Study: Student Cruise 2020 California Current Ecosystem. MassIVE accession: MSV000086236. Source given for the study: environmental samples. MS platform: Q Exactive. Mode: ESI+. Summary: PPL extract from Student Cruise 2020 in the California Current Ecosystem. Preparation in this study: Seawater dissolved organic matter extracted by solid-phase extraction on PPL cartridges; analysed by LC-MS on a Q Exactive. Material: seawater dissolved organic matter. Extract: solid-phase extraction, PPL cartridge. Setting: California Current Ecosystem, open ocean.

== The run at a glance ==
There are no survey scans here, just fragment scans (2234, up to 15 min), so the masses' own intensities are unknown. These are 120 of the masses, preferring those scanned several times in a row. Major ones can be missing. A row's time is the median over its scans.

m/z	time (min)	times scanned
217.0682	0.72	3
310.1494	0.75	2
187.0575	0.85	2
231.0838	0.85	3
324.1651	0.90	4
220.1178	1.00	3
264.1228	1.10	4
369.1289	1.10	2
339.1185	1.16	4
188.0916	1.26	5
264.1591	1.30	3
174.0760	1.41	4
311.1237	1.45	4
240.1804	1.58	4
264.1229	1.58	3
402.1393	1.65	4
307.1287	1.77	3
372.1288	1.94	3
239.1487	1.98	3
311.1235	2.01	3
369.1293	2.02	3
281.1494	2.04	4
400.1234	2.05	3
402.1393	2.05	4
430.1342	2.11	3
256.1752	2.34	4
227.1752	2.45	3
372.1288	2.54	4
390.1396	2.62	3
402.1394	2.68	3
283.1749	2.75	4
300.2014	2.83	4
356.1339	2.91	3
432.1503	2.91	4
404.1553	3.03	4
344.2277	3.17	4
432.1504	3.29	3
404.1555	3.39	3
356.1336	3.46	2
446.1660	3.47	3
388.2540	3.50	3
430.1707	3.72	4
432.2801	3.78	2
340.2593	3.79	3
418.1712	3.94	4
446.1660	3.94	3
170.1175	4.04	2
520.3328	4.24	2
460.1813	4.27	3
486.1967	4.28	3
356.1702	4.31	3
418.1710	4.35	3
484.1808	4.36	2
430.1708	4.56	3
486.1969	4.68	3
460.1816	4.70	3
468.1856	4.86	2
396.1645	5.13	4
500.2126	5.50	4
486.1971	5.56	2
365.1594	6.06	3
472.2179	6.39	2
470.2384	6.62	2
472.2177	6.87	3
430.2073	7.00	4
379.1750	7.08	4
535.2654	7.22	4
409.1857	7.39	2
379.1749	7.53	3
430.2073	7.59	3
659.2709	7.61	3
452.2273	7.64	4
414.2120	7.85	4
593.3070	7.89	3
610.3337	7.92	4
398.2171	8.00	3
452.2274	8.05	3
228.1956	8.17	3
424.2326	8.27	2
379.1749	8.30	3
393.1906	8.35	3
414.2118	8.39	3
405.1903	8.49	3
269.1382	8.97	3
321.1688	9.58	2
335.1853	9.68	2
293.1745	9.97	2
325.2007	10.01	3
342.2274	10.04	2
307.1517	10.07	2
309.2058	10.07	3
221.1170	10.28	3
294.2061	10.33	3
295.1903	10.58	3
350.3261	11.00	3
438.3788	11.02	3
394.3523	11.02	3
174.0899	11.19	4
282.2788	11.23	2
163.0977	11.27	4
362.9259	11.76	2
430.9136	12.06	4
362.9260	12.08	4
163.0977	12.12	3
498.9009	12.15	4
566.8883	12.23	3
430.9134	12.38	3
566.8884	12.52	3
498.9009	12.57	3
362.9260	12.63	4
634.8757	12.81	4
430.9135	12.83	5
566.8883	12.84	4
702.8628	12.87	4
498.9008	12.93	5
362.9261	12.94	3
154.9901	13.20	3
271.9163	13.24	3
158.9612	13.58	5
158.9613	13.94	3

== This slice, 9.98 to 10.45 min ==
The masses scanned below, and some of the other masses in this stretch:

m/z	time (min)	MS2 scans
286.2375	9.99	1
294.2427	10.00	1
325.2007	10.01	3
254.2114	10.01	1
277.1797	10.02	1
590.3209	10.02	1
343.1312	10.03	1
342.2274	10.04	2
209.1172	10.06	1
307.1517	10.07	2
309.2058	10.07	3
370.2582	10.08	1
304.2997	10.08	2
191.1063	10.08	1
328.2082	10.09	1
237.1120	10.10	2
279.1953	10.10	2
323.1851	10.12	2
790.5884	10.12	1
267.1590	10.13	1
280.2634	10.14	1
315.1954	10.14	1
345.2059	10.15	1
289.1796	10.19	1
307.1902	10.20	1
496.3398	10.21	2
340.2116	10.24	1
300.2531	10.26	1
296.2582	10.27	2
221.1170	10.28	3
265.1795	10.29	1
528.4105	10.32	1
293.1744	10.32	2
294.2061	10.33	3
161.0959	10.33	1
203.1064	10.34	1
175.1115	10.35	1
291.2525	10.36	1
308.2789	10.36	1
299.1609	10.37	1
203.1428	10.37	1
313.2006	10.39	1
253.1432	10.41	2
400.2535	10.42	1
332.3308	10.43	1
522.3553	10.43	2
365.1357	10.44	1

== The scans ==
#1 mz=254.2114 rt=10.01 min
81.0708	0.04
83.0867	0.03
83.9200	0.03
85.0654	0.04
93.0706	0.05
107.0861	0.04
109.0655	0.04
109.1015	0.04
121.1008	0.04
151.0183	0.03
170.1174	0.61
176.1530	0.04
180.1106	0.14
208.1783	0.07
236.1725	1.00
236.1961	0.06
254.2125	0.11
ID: Best ion formula, uncertain: C15H28NO2+. Some main peaks are unassigned, so the spectrum may be mixed.

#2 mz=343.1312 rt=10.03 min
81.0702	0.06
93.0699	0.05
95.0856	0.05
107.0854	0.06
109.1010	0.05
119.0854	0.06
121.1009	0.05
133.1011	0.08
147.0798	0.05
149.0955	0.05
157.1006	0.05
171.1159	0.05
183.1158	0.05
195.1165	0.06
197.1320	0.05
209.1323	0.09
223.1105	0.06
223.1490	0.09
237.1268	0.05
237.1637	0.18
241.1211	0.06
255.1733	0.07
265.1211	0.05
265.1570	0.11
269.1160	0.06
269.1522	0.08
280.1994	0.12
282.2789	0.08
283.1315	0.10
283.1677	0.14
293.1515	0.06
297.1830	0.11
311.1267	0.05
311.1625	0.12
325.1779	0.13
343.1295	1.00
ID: Small ions: 133.1011 C10H13+, 119.0854 C9H11+, 109.1010 C8H13+, 107.0854 C8H11+, 95.0856 C7H11+, 93.0699 C7H9+, 81.0702 C6H9+.

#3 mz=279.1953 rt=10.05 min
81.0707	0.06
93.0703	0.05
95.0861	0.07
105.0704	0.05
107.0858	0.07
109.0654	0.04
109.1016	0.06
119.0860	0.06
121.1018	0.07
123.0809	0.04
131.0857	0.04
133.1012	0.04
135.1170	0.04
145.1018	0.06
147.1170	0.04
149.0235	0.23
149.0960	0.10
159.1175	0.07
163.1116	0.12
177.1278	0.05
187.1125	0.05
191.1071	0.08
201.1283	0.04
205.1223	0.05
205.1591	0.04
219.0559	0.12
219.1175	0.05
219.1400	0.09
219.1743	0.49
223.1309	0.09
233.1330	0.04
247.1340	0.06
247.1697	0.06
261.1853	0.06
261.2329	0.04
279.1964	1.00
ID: Composition C17H27O3+; not identified further. Estimated probability 0.99.
Assigned peaks: 81.0707 C6H9+; 93.0703 C7H9+; 95.0861 C7H11+; 105.0704 C8H9+; 107.0858 C8H11+; 109.0654 C7H9O+; 109.1016 C8H13+; 119.0860 C9H11+; 121.1018 C9H13+; 123.0809 C8H11O+; 131.0857 C10H11+; 133.1012 C10H13+; 135.1170 C10H15+; 145.1018 C11H13+; 147.1170 C11H15+; 149.0960 C10H13O+; 159.1175 C12H15+; 163.1116 C11H15O+; 177.1278 C12H17O+; 191.1071 C12H15O2+; 201.1283 C14H17O+; 205.1223 C13H17O2+; 205.1591 C14H21O+; 219.1743 C15H23O+; 247.1697 C16H23O2+; 261.1853 C17H25O2+; 279.1964 C17H27O3+ (precursor)

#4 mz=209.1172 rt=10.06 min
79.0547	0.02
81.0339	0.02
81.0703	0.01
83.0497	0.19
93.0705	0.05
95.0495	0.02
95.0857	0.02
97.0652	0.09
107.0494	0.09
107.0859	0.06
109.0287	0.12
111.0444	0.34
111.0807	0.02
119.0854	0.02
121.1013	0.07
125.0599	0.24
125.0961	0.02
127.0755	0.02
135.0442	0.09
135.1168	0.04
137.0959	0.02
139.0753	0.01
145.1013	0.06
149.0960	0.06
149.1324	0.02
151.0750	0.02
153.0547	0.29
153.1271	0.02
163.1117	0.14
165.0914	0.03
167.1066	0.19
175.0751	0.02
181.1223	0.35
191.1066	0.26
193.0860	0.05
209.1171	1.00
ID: Composition C12H17O3+; not identified further. Estimated probability 1.00.
Assigned peaks: 79.0547 C6H7+; 81.0339 C5H5O+; 81.0703 C6H9+; 83.0497 C5H7O+; 93.0705 C7H9+; 95.0495 C6H7O+; 95.0857 C7H11+; 97.0652 C6H9O+; 107.0494 C7H7O+; 107.0859 C8H11+; 109.0287 C6H5O2+; 111.0444 C6H7O2+; 111.0807 C7H11O+; 119.0854 C9H11+; 121.1013 C9H13+; 125.0599 C7H9O2+; 125.0961 C8H13O+; 127.0755 C7H11O2+; 135.0442 C8H7O2+; 135.1168 C10H15+; 137.0959 C9H13O+; 139.0753 C8H11O2+; 145.1013 C11H13+; 149.0960 C10H13O+; 151.0750 C9H11O2+; 153.0547 C8H9O3+; 153.1271 C10H17O+; 163.1117 C11H15O+; 165.0914 C10H13O2+; 167.1066 C10H15O2+; 175.0751 C11H11O2+; 181.1223 C11H17O2+; 191.1066 C12H15O2+; 193.0860 C11H13O3+; 209.1171 C12H17O3+ (precursor)

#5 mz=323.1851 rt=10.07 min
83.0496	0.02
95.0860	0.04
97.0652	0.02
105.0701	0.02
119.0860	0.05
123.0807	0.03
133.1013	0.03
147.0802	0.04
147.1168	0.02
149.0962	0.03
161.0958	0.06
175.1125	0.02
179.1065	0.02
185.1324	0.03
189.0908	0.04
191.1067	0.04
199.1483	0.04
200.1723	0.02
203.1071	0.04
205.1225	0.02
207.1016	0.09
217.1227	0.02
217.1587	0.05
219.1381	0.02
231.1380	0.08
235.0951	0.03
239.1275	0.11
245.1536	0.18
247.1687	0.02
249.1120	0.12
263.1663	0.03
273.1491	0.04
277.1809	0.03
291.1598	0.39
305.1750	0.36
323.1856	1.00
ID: Ion C18H27O5+, likely [M+H]+ of C18H26O5; structure open. Estimated probability 0.96.
Assigned peaks: 83.0496 C5H7O+; 95.0860 C7H11+; 97.0652 C6H9O+; 105.0701 C8H9+; 119.0860 C9H11+; 123.0807 C8H11O+; 133.1013 C10H13+; 147.0802 C10H11O+; 147.1168 C11H15+; 149.0962 C10H13O+; 161.0958 C11H13O+; 175.1125 C12H15O+; 179.1065 C11H15O2+; 185.1324 C14H17+; 189.0908 C12H13O2+; 191.1067 C12H15O2+; 199.1483 C15H19+; 203.1071 C13H15O2+; 205.1225 C13H17O2+; 207.1016 C12H15O3+; 217.1227 C14H17O2+; 217.1587 C15H21O+; 219.1381 C14H19O2+; 231.1380 C15H19O2+; 245.1536 C16H21O2+; 249.1120 C14H17O4+; 273.1491 C17H21O3+; 277.1809 C17H25O3+; 291.1598 C17H23O4+; 305.1750 C18H25O4+; 323.1856 C18H27O5+ (precursor)

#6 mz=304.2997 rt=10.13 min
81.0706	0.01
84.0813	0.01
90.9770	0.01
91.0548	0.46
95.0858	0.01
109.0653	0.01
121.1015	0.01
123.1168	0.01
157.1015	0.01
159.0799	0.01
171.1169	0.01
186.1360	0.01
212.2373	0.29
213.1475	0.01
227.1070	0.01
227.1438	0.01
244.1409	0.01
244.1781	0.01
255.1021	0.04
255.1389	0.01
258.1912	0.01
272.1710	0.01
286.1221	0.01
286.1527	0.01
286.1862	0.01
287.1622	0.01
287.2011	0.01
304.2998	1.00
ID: Benzododecinium, CCCCCCCCCCCC[N+](C)(C)Cc1ccccc1 or a close isomer (C21H38N, [M]+). Estimated probability 0.95.
Assigned peaks: 91.0548 C7H7+; 212.2373 C14H30N+; 304.2998 C21H38N+ (precursor)

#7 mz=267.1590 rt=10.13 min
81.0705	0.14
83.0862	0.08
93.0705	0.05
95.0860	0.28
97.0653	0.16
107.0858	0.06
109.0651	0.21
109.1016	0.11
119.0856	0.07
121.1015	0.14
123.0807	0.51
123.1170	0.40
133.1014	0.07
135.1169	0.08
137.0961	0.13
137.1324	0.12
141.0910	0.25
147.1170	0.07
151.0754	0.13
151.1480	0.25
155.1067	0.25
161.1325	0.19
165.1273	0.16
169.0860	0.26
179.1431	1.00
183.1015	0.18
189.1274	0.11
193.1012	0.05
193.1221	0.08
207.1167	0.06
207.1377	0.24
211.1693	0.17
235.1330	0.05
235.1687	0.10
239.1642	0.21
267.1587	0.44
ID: Composition C15H23O4+; not identified further. Estimated probability 1.00.
Assigned peaks: 81.0705 C6H9+; 83.0862 C6H11+; 93.0705 C7H9+; 95.0860 C7H11+; 97.0653 C6H9O+; 107.0858 C8H11+; 109.0651 C7H9O+; 109.1016 C8H13+; 119.0856 C9H11+; 121.1015 C9H13+; 123.0807 C8H11O+; 123.1170 C9H15+; 133.1014 C10H13+; 135.1169 C10H15+; 137.0961 C9H13O+; 137.1324 C10H17+; 141.0910 C8H13O2+; 147.1170 C11H15+; 151.0754 C9H11O2+; 151.1480 C11H19+; 155.1067 C9H15O2+; 161.1325 C12H17+; 165.1273 C11H17O+; 169.0860 C9H13O3+; 179.1431 C12H19O+; 183.1015 C10H15O3+; 189.1274 C13H17O+; 193.1221 C12H17O2+; 207.1377 C13H19O2+; 211.1693 C13H23O2+; 235.1330 C14H19O3+; 239.1642 C14H23O3+; 267.1587 C15H23O4+ (precursor)

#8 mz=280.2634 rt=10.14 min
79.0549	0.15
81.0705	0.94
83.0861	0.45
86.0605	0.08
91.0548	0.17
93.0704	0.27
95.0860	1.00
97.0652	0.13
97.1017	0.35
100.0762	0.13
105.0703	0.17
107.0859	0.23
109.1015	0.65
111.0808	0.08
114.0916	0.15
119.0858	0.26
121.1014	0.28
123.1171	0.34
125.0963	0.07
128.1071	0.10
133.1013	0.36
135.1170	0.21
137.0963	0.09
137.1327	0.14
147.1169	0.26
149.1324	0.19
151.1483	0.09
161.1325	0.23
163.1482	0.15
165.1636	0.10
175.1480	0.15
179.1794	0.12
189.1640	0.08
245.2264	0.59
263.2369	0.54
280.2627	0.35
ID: Composition C18H34NO+; not identified further. Estimated probability 0.99.
Assigned peaks: 79.0549 C6H7+; 81.0705 C6H9+; 83.0861 C6H11+; 86.0605 C4H8NO+; 91.0548 C7H7+; 93.0704 C7H9+; 95.0860 C7H11+; 97.0652 C6H9O+; 97.1017 C7H13+; 100.0762 C5H10NO+; 105.0703 C8H9+; 107.0859 C8H11+; 109.1015 C8H13+; 111.0808 C7H11O+; 114.0916 C6H12NO+; 119.0858 C9H11+; 121.1014 C9H13+; 123.1171 C9H15+; 125.0963 C8H13O+; 128.1071 C7H14NO+; 133.1013 C10H13+; 135.1170 C10H15+; 137.0963 C9H13O+; 137.1327 C10H17+; 147.1169 C11H15+; 149.1324 C11H17+; 151.1483 C11H19+; 163.1482 C12H19+; 165.1636 C12H21+; 179.1794 C13H23+; 245.2264 C18H29+; 263.2369 C18H31O+; 280.2627 C18H34NO+ (precursor)

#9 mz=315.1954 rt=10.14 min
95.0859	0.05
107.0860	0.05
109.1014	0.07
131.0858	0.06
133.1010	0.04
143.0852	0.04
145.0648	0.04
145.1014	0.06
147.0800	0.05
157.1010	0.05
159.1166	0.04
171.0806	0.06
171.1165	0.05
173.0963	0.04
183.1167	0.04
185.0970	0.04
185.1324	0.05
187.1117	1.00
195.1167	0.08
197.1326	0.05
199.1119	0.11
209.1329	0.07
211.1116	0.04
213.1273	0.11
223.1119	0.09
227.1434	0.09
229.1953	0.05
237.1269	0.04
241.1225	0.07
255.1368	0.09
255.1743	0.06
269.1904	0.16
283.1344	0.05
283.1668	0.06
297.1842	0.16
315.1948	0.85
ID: Composition C20H27O3+; not identified further. Estimated probability 1.00.
Assigned peaks: 95.0859 C7H11+; 107.0860 C8H11+; 109.1014 C8H13+; 131.0858 C10H11+; 143.0852 C11H11+; 145.0648 C10H9O+; 145.1014 C11H13+; 147.0800 C10H11O+; 157.1010 C12H13+; 171.0806 C12H11O+; 171.1165 C13H15+; 173.0963 C12H13O+; 185.0970 C13H13O+; 185.1324 C14H17+; 187.1117 C13H15O+; 195.1167 C15H15+; 197.1326 C15H17+; 199.1119 C14H15O+; 209.1329 C16H17+; 211.1116 C15H15O+; 213.1273 C15H17O+; 227.1434 C16H19O+; 229.1953 C17H25+; 241.1225 C16H17O2+; 255.1743 C18H23O+; 269.1904 C19H25O+; 315.1948 C20H27O3+ (precursor)

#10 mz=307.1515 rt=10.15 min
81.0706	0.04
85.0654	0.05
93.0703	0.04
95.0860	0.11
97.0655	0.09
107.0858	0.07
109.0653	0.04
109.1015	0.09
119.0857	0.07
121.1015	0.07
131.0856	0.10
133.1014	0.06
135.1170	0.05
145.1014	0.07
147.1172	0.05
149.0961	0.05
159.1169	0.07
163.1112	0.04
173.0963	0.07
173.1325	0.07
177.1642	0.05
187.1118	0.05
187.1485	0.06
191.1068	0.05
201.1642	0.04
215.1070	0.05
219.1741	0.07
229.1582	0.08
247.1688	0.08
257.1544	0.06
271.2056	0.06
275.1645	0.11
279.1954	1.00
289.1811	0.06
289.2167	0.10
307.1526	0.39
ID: Ion C15H24NaO5+, likely [M+Na]+ of C15H24O5; structure open. Some main peaks are unassigned, so the spectrum may be mixed.

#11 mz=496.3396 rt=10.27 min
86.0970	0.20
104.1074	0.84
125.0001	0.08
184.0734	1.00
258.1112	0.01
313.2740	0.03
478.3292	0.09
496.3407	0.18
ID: LPC 16:0, C24H50NO7P, [M+H]+; lysophosphatidylcholine by its class-specific fragments.
Assigned peaks: 86.0970 C5H12N+; 104.1074 C5H14NO+; 125.0001 C2H6O4P+; 184.0734 C5H15NO4P+; 478.3292 C24H49NO6P+; 496.3407 C24H51NO7P+ (precursor)

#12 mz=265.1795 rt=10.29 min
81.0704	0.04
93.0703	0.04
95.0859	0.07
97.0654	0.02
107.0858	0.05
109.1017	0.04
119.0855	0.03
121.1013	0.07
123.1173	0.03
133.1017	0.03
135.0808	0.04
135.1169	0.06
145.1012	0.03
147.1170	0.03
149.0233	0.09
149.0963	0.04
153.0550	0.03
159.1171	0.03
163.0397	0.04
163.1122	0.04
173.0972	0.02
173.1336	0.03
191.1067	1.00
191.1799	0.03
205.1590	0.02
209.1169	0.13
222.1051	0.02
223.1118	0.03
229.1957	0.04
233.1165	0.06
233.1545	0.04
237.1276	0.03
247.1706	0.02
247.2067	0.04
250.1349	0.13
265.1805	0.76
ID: Composition C16H25O3+; not identified further. Estimated probability 1.00.
Assigned peaks: 95.0859 C7H11+; 107.0858 C8H11+; 109.1017 C8H13+; 121.1013 C9H13+; 135.0808 C9H11O+; 135.1169 C10H15+; 149.0963 C10H13O+; 191.1067 C12H15O2+; 209.1169 C12H17O3+; 265.1805 C16H25O3+ (precursor)

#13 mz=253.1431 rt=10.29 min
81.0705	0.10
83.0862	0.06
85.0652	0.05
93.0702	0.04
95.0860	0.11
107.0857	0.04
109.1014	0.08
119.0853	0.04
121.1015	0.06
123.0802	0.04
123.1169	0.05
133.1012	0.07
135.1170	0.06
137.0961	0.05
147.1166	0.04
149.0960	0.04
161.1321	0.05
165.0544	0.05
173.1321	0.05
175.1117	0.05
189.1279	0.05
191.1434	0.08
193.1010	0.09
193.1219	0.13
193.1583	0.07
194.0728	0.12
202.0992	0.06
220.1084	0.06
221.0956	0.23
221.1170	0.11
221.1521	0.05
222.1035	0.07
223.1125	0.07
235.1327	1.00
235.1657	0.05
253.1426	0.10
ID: Composition C14H21O4+; not identified further. Estimated probability 0.97.
Assigned peaks: 81.0705 C6H9+; 83.0862 C6H11+; 85.0652 C5H9O+; 93.0702 C7H9+; 95.0860 C7H11+; 107.0857 C8H11+; 109.1014 C8H13+; 119.0853 C9H11+; 121.1015 C9H13+; 123.0802 C8H11O+; 123.1169 C9H15+; 133.1012 C10H13+; 135.1170 C10H15+; 137.0961 C9H13O+; 147.1166 C11H15+; 161.1321 C12H17+; 165.0544 C9H9O3+; 173.1321 C13H17+; 175.1117 C12H15O+; 189.1279 C13H17O+; 191.1434 C13H19O+; 193.1219 C12H17O2+; 221.1170 C13H17O3+; 235.1327 C14H19O3+; 253.1426 C14H21O4+ (precursor)

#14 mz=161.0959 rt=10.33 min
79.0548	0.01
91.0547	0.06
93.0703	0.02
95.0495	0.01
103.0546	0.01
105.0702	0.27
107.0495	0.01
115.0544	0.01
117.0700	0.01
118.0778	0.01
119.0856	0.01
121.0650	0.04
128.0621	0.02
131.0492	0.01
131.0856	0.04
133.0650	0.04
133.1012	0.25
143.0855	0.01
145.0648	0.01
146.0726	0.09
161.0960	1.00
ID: Level 3: related to the [M+H]+ ion of 4-Phenyl-3-buten-2-one, CC(=O)C=Cc1ccccc1, with +CH2 (+14.0157 Da). Likely C11H12O, observed as [M+H]+. Most simply one more CH2 (methylated form or homolog), position undetermined. The scaffold is a hypothesis.
Assigned peaks: 79.0548 C6H7+; 91.0547 C7H7+; 93.0703 C7H9+; 95.0495 C6H7O+; 103.0546 C8H7+; 105.0702 C8H9+; 107.0495 C7H7O+; 115.0544 C9H7+; 117.0700 C9H9+; 119.0856 C9H11+; 121.0650 C8H9O+; 131.0492 C9H7O+; 131.0856 C10H11+; 133.1012 C10H13+; 143.0855 C11H11+; 145.0648 C10H9O+; 146.0726 C10H10O+•; 161.0960 C11H13O+ (precursor)

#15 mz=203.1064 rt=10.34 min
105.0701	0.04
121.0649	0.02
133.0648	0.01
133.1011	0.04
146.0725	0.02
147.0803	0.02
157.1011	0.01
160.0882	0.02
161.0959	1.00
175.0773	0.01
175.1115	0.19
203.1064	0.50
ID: Composition C13H15O2+; not identified further. Estimated probability 1.00.
Assigned peaks: 133.1011 C10H13+; 161.0959 C11H13O+; 175.1115 C12H15O+; 203.1064 C13H15O2+ (precursor)

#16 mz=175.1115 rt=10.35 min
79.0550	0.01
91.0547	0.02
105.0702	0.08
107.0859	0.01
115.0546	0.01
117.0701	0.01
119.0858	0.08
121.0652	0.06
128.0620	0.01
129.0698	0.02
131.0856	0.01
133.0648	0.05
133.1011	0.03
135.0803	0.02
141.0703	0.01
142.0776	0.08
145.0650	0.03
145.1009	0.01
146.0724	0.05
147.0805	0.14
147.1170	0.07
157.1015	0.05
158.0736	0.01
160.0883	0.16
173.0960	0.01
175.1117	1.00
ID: Composition C12H15O+; not identified further. Estimated probability 1.00.
Assigned peaks: 79.0550 C6H7+; 91.0547 C7H7+; 105.0702 C8H9+; 107.0859 C8H11+; 115.0546 C9H7+; 117.0701 C9H9+; 119.0858 C9H11+; 121.0652 C8H9O+; 129.0698 C10H9+; 131.0856 C10H11+; 133.0648 C9H9O+; 133.1011 C10H13+; 135.0803 C9H11O+; 141.0703 C11H9+; 142.0776 C11H10+•; 145.0650 C10H9O+; 145.1009 C11H13+; 146.0724 C10H10O+•; 147.0805 C10H11O+; 147.1170 C11H15+; 157.1015 C12H13+; 160.0883 C11H12O+•; 175.1117 C12H15O+ (precursor)

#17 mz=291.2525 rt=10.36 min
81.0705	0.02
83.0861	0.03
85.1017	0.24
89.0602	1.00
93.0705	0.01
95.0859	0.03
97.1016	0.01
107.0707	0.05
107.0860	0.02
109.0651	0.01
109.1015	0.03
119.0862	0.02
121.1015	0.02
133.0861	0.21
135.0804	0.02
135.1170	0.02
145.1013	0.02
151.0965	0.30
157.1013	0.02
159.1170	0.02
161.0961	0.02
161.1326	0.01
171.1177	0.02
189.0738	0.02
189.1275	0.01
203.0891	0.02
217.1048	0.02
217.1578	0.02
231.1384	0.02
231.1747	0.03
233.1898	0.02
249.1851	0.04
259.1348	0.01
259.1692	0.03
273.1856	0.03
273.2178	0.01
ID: Ion C16H35O4+, likely [M+H]+ of C16H34O4; structure open. Estimated probability 0.96.
Assigned peaks: 85.1017 C6H13+; 107.0707 C4H11O3+; 151.0965 C6H15O4+

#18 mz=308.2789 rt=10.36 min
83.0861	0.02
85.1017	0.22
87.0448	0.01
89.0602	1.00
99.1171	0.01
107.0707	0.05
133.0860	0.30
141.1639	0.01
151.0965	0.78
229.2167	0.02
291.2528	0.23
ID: Comes out with scan 17, and together they fit one molecule, C16H34O4, as [M+H]+ there and [M+NH4]+ here. Tentatively 2-[2-(2-decoxyethoxy)ethoxy]ethanol, CCCCCCCCCCOCCOCCOCCO or a related isomer (C16H34O4, [M+NH4]+). Estimated probability 0.56. Likely class: Organooxygen compounds.
Assigned peaks: 85.1017 C6H13+; 107.0707 C4H11O3+; 151.0965 C6H15O4+

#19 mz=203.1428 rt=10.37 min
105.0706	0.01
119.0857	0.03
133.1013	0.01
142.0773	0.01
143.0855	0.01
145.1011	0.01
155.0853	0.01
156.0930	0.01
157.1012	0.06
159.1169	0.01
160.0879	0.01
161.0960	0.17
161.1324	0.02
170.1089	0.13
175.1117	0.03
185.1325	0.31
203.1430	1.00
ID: Ion C14H19O+, likely [M+H]+ of C14H18O; structure open. Estimated probability 0.72.
Assigned peaks: 119.0857 C9H11+; 143.0855 C11H11+; 155.0853 C12H11+; 157.1012 C12H13+; 161.0960 C11H13O+; 161.1324 C12H17+; 170.1089 C13H14+•; 175.1117 C12H15O+; 185.1325 C14H17+; 203.1430 C14H19O+ (precursor)

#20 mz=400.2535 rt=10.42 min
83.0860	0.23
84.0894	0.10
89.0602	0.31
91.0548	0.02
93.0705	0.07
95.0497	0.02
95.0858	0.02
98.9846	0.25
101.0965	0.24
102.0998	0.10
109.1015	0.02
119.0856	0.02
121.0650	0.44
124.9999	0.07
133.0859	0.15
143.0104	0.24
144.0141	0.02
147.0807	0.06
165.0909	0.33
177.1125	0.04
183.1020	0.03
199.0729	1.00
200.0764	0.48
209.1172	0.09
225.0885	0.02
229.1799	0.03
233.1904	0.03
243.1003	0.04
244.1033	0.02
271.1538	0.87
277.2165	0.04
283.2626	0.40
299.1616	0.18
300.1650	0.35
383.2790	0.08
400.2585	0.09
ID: Tentatively Tri(butoxyethyl)phosphate, CCCCOCCOP(=O)(OCCOCCCC)OCCOCCCC (C18H39O7P, [M+H]+). What was isolated is the M+1 isotope of that ion. Estimated probability 0.53.

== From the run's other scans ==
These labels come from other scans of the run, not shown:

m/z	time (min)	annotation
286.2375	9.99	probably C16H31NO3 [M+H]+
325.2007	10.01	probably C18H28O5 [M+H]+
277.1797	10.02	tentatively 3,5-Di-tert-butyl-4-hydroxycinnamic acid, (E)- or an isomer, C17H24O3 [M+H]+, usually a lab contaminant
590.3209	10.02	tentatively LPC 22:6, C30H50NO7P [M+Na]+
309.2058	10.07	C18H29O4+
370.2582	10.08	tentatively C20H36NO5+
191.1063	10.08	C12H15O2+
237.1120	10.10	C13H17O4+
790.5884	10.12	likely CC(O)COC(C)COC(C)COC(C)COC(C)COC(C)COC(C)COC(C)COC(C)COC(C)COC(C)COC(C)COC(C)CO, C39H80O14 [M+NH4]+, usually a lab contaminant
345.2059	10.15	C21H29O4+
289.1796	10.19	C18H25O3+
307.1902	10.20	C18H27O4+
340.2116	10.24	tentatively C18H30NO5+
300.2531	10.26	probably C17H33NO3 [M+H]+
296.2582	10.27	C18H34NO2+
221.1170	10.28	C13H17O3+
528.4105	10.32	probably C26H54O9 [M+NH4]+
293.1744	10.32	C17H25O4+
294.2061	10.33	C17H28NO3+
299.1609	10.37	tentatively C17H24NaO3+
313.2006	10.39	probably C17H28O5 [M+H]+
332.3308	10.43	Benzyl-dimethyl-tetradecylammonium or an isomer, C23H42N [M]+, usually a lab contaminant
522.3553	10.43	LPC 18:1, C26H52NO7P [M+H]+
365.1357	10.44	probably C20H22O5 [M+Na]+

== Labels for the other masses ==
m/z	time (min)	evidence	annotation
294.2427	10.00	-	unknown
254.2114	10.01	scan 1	tentatively C15H28NO2+ (the spectrum may be mixed)
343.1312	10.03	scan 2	unknown
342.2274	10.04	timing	probably [M+NH4]+ of the molecule that gives 325.2007 (C18H28O5)
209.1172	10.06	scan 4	C12H17O3+
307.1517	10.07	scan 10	probably C15H24O5 [M+Na]+ (the spectrum may be mixed)
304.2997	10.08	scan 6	Benzododecinium or an isomer, C21H38N [M]+, usually a lab contaminant
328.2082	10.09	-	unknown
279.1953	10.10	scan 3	C17H27O3+
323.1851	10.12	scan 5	probably C18H26O5 [M+H]+
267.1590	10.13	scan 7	C15H23O4+
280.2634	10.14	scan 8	C18H34NO+
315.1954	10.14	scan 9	C20H27O3+
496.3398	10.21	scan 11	LPC 16:0, C24H50NO7P [M+H]+
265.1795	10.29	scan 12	C16H25O3+
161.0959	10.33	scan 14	probably C11H12O [M+H]+
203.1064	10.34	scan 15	C13H15O2+
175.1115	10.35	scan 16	C12H15O+
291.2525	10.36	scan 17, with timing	probably [M+H]+ of the molecule that gives 308.2789 (tentatively 2-[2-(2-decoxyethoxy)ethoxy]ethanol or an isomer), usually a lab contaminant
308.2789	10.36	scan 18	tentatively 2-[2-(2-decoxyethoxy)ethoxy]ethanol or an isomer, C16H34O4 [M+NH4]+, usually a lab contaminant
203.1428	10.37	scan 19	probably C14H18O [M+H]+
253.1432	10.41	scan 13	C14H21O4+
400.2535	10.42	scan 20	perhaps an isotope peak of C18H40O7P+

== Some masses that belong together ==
- At 10.01 min, 2 masses probably come from one molecule, C18H28O5: 325.2007 [M+H]+ and 342.2274 [M+NH4]+.
- At 10.36 min, 2 masses probably come from one molecule, tentatively 2-[2-(2-decoxyethoxy)ethoxy]ethanol or an isomer (C16H34O4), usually a lab contaminant: 308.2789 [M+NH4]+ and 291.2525 [M+H]+.